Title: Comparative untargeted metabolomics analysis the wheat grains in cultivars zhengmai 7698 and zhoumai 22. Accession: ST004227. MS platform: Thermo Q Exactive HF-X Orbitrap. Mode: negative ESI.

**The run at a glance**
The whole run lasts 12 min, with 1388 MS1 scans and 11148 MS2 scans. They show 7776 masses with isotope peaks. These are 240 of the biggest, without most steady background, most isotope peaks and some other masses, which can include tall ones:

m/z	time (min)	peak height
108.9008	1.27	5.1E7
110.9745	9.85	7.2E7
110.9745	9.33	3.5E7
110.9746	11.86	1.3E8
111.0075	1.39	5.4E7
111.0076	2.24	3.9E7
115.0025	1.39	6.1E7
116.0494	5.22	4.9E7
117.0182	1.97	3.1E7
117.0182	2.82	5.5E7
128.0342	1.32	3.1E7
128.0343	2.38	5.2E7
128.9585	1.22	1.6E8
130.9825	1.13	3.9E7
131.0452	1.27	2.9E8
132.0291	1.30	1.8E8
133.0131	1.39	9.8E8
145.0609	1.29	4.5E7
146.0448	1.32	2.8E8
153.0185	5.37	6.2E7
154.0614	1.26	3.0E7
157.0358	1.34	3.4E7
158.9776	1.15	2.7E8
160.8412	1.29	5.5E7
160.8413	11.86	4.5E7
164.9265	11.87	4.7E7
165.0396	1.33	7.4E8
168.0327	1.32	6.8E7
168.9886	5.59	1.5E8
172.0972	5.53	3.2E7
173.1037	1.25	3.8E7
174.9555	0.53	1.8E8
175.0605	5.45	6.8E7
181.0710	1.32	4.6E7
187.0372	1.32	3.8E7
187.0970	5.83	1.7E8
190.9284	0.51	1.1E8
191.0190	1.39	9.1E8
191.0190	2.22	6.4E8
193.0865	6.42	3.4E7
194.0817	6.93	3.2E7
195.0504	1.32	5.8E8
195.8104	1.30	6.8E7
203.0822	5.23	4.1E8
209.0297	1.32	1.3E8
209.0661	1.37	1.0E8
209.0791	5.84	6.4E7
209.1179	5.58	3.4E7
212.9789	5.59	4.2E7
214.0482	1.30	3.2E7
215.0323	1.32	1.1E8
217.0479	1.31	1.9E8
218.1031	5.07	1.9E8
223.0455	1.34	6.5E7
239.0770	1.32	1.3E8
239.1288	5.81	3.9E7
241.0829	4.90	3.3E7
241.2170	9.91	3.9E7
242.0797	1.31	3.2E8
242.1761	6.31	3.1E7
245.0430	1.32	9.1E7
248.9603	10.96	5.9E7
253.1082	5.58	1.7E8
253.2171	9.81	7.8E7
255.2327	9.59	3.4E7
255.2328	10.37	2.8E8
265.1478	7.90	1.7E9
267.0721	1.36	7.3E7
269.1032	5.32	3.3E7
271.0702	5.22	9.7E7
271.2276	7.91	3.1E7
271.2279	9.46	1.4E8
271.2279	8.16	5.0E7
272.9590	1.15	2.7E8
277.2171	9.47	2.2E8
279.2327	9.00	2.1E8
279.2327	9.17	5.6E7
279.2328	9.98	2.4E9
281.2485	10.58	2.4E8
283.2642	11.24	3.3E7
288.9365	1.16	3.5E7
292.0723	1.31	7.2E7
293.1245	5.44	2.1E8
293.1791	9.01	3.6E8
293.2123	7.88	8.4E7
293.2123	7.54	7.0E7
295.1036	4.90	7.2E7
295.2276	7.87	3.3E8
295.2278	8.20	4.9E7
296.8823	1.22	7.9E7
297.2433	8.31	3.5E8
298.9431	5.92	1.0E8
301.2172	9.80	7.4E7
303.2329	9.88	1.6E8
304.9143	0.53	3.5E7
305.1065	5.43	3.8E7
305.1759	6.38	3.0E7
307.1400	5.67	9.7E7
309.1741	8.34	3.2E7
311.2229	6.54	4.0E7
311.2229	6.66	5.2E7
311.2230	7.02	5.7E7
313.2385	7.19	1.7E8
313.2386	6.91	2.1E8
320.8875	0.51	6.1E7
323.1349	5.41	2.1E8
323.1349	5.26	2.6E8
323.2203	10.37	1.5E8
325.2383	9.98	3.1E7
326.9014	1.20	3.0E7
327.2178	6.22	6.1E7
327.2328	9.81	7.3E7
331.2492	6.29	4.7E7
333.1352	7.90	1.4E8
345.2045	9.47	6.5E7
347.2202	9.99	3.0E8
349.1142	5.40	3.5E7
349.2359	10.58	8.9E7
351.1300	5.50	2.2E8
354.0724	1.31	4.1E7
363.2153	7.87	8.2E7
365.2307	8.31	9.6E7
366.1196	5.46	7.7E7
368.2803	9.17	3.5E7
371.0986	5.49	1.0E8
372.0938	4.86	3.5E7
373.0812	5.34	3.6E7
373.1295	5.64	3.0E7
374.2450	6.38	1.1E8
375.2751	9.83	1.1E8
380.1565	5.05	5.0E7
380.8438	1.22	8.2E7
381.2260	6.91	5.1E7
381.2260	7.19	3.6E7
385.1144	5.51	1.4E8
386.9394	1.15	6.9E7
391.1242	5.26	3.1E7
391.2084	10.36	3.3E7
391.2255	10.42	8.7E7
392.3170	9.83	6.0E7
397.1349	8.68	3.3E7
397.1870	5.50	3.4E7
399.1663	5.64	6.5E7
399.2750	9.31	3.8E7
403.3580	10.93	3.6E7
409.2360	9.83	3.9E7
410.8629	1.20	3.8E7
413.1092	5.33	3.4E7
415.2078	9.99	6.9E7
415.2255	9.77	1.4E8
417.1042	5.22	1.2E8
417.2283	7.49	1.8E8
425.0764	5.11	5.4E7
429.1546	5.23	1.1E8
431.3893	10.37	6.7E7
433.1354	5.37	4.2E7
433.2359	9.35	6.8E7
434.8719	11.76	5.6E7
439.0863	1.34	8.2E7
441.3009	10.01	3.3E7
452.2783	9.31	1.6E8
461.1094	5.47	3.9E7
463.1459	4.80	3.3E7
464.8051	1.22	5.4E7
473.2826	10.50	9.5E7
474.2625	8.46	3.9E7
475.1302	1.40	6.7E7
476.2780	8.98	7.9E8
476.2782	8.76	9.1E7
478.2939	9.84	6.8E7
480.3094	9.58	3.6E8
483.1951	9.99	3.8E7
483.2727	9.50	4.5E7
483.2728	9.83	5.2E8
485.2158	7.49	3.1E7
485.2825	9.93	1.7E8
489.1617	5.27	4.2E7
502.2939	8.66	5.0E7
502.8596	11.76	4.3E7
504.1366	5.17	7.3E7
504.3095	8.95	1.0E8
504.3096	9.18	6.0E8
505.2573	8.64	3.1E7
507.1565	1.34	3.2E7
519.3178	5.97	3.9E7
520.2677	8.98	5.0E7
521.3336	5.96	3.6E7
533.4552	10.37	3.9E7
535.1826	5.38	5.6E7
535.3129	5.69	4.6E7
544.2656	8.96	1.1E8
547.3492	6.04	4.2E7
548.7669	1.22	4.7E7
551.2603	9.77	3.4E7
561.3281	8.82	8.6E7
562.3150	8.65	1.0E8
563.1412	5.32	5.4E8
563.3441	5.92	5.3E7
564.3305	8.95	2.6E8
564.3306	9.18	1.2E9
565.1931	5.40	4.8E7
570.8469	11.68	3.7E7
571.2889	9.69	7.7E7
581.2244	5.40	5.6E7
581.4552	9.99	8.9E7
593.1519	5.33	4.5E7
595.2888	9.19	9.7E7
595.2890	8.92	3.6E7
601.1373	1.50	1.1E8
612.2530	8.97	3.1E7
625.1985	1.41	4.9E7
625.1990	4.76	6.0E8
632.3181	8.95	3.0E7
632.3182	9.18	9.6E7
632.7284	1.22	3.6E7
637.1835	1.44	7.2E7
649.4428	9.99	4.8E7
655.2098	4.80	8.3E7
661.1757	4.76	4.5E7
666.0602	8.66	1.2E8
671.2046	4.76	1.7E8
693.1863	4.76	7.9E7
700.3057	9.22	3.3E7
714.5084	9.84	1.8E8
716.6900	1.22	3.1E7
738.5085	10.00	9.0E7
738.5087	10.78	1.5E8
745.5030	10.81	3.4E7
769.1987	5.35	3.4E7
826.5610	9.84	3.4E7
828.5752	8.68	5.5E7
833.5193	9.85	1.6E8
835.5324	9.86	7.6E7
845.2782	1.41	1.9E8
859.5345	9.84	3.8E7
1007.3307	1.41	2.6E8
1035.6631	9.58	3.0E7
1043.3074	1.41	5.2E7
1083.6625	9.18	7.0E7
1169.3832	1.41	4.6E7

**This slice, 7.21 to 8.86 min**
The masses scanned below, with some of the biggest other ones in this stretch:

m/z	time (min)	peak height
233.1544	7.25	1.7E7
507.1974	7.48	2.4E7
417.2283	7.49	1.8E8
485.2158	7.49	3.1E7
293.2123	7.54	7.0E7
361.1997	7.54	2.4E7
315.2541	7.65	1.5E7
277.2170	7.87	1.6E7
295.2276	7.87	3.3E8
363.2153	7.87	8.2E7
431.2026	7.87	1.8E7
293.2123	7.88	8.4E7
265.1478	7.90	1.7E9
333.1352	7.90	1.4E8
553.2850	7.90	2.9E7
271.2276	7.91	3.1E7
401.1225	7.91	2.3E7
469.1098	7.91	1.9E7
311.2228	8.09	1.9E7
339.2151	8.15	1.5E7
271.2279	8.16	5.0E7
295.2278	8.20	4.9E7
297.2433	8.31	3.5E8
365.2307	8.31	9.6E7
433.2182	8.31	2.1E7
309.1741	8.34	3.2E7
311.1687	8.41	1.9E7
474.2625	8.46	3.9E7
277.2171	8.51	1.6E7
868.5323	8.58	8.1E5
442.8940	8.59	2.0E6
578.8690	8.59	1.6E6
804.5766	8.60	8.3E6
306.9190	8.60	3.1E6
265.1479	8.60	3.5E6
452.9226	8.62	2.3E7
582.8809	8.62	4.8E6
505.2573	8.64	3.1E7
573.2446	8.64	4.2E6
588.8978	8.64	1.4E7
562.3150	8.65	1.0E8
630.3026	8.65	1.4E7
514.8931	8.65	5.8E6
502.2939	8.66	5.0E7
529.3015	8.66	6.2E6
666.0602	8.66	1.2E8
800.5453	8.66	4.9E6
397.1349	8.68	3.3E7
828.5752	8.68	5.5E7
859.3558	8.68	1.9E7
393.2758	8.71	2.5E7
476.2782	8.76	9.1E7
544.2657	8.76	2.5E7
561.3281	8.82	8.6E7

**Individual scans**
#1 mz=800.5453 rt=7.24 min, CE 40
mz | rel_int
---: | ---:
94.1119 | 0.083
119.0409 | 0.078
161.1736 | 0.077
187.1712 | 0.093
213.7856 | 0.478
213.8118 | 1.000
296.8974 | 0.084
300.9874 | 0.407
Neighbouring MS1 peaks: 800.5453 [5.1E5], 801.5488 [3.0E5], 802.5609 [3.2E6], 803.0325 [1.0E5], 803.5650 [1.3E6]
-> Best ion formula, uncertain: C43H79NO10P-. Much of the strong signal is not assigned to this ion.

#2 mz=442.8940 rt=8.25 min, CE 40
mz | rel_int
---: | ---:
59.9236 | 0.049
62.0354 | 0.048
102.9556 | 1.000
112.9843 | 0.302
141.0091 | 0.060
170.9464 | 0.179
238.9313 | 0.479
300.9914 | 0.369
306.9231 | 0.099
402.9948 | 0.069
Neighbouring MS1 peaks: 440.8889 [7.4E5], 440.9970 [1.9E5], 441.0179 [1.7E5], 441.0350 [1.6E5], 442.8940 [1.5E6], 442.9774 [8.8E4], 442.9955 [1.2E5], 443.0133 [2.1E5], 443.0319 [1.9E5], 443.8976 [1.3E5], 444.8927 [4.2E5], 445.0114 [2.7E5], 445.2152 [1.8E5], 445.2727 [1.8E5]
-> Reads as inorganic or metal-containing ion. Estimated probability 0.80.

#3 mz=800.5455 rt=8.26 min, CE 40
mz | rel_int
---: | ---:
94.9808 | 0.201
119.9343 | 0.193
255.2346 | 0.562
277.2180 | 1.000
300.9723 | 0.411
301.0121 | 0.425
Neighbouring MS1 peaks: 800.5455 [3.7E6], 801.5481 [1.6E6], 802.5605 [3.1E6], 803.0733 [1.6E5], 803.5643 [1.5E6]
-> Best ion formula, uncertain: C43H79NO10P-.

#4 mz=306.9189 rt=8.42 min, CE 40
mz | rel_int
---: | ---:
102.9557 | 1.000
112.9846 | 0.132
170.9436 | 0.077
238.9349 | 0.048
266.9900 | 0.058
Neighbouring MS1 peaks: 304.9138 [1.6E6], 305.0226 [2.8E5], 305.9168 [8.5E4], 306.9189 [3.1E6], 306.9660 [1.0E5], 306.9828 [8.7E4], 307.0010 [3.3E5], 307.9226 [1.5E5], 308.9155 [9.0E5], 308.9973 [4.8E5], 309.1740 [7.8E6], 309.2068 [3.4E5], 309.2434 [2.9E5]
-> Reads as inorganic or metal-containing ion. Estimated probability 0.80.

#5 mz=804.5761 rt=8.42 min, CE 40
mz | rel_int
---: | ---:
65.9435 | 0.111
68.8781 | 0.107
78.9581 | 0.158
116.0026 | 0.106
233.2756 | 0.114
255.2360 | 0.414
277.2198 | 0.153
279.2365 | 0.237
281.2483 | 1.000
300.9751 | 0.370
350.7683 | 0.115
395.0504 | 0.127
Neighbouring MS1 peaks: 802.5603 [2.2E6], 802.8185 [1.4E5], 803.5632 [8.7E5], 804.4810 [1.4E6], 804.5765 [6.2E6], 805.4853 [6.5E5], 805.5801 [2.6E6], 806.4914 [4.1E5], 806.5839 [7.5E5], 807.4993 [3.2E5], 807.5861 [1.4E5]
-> Best ion formula, uncertain: C43H83NO10P-.

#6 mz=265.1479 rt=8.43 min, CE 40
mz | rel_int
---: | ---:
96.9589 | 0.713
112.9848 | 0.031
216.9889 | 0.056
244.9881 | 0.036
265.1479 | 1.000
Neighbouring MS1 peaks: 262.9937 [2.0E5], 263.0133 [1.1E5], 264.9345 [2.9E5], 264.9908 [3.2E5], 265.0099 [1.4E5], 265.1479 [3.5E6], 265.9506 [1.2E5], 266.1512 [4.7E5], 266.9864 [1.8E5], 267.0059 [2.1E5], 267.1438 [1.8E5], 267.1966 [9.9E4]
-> Candidate ion formulas, none certain: C12H25O4S- 0.74. Top candidate: [M-H]- of C12H26O4S.

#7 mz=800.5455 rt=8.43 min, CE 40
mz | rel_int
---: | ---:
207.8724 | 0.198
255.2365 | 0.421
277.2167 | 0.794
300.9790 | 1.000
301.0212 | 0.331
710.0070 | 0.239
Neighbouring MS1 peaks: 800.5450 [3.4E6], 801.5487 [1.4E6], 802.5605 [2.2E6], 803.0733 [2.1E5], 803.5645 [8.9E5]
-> Best ion formula, uncertain: C43H79NO10P-. This scan alone may not settle the call.

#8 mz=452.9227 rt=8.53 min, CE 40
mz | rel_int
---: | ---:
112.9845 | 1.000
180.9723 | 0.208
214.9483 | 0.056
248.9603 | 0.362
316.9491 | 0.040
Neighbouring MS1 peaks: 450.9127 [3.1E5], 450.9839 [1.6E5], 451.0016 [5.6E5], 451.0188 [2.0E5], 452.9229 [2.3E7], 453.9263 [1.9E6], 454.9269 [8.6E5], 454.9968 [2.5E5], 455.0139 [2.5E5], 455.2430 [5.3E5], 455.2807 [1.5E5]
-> Reads as inorganic or metal-containing ion. Estimated probability 0.80.

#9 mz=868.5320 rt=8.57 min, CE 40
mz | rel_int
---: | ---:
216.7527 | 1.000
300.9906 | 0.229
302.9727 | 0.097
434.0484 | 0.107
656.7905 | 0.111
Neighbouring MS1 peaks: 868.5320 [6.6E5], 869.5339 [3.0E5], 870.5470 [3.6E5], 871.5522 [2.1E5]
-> Best ion formula, uncertain: C46H79NO12P-. This scan alone may not settle the call. Much of the strong signal is not assigned to this ion.

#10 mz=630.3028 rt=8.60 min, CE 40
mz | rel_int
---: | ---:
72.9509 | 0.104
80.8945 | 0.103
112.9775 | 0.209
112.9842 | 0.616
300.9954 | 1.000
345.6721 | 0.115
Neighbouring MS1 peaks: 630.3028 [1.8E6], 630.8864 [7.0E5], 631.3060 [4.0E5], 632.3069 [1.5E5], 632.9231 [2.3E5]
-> The ion is C28H50NNaO11P-. This ion alone may not settle the call. Estimated probability 0.95.
Fragment ions: 112.9842: C2H2NaO4-

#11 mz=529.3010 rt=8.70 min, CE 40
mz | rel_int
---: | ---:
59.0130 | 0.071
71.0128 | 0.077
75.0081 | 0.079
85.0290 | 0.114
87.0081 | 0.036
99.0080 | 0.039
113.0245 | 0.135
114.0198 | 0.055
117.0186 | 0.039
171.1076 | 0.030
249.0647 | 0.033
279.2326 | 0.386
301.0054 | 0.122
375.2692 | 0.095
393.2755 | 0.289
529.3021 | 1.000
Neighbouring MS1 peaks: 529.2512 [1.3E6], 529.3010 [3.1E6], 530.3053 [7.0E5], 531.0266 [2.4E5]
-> Unknown.

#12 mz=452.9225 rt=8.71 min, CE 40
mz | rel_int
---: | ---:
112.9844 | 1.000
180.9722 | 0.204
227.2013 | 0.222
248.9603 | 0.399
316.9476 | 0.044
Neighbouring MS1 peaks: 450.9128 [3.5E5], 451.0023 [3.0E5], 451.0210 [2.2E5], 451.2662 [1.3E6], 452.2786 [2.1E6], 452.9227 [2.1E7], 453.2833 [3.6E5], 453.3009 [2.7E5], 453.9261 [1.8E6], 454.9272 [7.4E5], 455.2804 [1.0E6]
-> Reads as inorganic or metal-containing ion. Estimated probability 0.80.

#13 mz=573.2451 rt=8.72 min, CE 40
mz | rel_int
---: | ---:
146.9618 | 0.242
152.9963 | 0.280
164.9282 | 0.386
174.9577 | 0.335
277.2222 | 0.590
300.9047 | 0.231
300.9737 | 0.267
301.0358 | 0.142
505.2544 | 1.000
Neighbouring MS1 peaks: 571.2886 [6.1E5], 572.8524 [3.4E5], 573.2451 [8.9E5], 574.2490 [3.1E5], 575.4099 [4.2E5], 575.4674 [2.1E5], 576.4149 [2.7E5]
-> Best ion formula, uncertain: C25H43NaO11P-. This ion alone may not settle the call.

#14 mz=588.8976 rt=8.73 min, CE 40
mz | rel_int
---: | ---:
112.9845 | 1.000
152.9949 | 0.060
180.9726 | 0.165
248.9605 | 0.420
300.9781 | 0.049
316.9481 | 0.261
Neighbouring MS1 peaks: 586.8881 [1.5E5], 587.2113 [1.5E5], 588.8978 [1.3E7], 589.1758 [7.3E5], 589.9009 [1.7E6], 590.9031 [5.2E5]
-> Reads as inorganic or metal-containing ion. Estimated probability 0.80.

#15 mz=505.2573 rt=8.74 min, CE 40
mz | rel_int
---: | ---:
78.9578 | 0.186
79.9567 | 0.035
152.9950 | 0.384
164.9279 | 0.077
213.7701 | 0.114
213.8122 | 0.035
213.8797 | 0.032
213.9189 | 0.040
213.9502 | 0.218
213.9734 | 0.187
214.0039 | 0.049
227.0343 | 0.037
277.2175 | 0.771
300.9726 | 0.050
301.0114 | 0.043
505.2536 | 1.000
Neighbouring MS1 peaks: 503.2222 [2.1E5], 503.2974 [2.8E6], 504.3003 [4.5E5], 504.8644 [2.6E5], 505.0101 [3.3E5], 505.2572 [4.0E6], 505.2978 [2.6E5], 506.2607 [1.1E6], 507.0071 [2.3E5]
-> The ion is C24H42O9P-.

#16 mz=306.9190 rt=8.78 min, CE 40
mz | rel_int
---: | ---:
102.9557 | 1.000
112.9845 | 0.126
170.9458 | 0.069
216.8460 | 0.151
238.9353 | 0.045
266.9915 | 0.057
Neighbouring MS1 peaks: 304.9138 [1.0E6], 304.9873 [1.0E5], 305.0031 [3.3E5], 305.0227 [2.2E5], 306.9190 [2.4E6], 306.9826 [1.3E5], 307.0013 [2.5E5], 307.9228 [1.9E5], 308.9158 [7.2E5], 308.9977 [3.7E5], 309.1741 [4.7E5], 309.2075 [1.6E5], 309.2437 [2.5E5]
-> Reads as inorganic or metal-containing ion. Estimated probability 0.80.

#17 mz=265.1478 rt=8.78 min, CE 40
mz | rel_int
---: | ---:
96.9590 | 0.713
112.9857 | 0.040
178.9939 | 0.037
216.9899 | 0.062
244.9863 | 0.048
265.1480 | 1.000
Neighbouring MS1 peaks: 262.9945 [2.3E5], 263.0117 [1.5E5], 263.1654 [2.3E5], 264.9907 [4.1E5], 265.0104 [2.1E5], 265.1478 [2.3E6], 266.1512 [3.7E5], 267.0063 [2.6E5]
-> Candidate ion formulas, none certain: C12H25O4S- 0.21.

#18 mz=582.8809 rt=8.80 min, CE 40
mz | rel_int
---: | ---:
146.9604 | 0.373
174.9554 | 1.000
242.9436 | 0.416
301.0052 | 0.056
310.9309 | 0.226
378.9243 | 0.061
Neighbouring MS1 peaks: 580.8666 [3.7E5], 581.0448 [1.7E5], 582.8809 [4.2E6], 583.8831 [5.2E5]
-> Reads as inorganic or metal-containing ion. Estimated probability 0.80.

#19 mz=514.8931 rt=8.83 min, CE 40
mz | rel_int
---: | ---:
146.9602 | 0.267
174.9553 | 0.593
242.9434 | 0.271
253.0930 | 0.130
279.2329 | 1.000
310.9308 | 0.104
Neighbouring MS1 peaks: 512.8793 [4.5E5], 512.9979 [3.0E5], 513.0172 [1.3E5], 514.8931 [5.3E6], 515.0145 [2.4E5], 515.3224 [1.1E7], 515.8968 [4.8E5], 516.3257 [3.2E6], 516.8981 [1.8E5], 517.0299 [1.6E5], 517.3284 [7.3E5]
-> Reads as inorganic or metal-containing ion. This scan alone may not settle the call. Estimated probability 0.78. The spectrum may be mixed.

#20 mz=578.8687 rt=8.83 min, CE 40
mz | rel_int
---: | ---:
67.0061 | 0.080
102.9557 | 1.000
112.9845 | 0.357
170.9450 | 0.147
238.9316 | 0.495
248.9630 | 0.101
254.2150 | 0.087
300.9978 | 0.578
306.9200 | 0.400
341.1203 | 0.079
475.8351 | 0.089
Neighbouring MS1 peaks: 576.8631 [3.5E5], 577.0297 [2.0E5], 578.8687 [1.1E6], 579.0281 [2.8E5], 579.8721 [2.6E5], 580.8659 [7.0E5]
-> Reads as inorganic or metal-containing ion. Estimated probability 0.80.

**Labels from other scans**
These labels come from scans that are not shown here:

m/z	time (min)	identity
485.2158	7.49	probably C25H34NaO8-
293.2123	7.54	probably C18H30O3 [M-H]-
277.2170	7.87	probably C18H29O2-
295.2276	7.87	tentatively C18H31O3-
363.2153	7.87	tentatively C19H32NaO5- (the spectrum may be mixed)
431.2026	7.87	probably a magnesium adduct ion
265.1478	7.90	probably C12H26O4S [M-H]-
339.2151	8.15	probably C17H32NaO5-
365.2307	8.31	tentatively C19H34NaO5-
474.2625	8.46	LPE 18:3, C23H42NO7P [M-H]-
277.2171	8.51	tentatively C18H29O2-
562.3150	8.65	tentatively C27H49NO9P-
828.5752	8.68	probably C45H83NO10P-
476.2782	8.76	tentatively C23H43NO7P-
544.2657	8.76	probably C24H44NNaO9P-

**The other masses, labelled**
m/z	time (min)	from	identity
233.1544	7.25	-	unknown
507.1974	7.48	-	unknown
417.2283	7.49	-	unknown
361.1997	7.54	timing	probably [M-H+HCOONa]- of the molecule that gives 293.2123 (C18H30O3)
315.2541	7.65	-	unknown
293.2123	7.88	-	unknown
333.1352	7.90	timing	probably [M-H+HCOONa]- of the molecule that gives 265.1478 (C12H26O4S)
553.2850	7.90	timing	probably [2M+Na-2H]- of the molecule that gives 265.1478 (C12H26O4S)
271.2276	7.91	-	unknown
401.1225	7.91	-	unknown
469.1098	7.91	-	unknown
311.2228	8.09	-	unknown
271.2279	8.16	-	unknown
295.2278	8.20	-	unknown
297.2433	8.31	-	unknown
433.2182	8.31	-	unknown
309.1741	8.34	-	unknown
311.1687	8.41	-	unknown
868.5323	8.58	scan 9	tentatively C46H79NO12P- (the spectrum may be mixed)
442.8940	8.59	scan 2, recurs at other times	probably an inorganic or metal-containing ion (perhaps background, or a peak's tail)
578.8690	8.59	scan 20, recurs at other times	probably an inorganic or metal-containing ion (perhaps background, or a peak's tail)
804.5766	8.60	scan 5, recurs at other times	tentatively C43H83NO10P- (perhaps background, or a peak's tail)
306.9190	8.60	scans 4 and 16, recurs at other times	probably an inorganic or metal-containing ion (perhaps background, or a peak's tail)
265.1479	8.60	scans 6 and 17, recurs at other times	unknown (perhaps background, or a peak's tail)
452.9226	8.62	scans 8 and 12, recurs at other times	probably an inorganic or metal-containing ion (perhaps background, or a peak's tail)
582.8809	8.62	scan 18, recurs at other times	probably an inorganic or metal-containing ion (perhaps background, or a peak's tail)
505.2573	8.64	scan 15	probably C24H42O9P-
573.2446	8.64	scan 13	tentatively C25H43NaO11P-
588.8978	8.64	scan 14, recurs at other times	probably an inorganic or metal-containing ion (perhaps background, or a peak's tail)
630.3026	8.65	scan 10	probably C28H50NNaO11P-
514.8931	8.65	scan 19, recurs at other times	probably an inorganic or metal-containing ion (perhaps background, or a peak's tail)
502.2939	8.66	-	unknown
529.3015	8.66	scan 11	unknown
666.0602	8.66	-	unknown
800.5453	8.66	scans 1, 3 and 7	tentatively C43H79NO10P- (the spectrum may be mixed)
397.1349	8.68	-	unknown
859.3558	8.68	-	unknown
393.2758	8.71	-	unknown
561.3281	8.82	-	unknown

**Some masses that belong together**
- At 7.54 min, 2 masses probably come from one molecule, C18H30O3: 293.2123 [M-H]- and 361.1997 [M-H+HCOONa]-.
- At 7.90 min, 3 masses probably come from one molecule, C12H26O4S: 265.1478 [M-H]-, 333.1352 [M-H+HCOONa]- and 553.2850 [2M+Na-2H]-.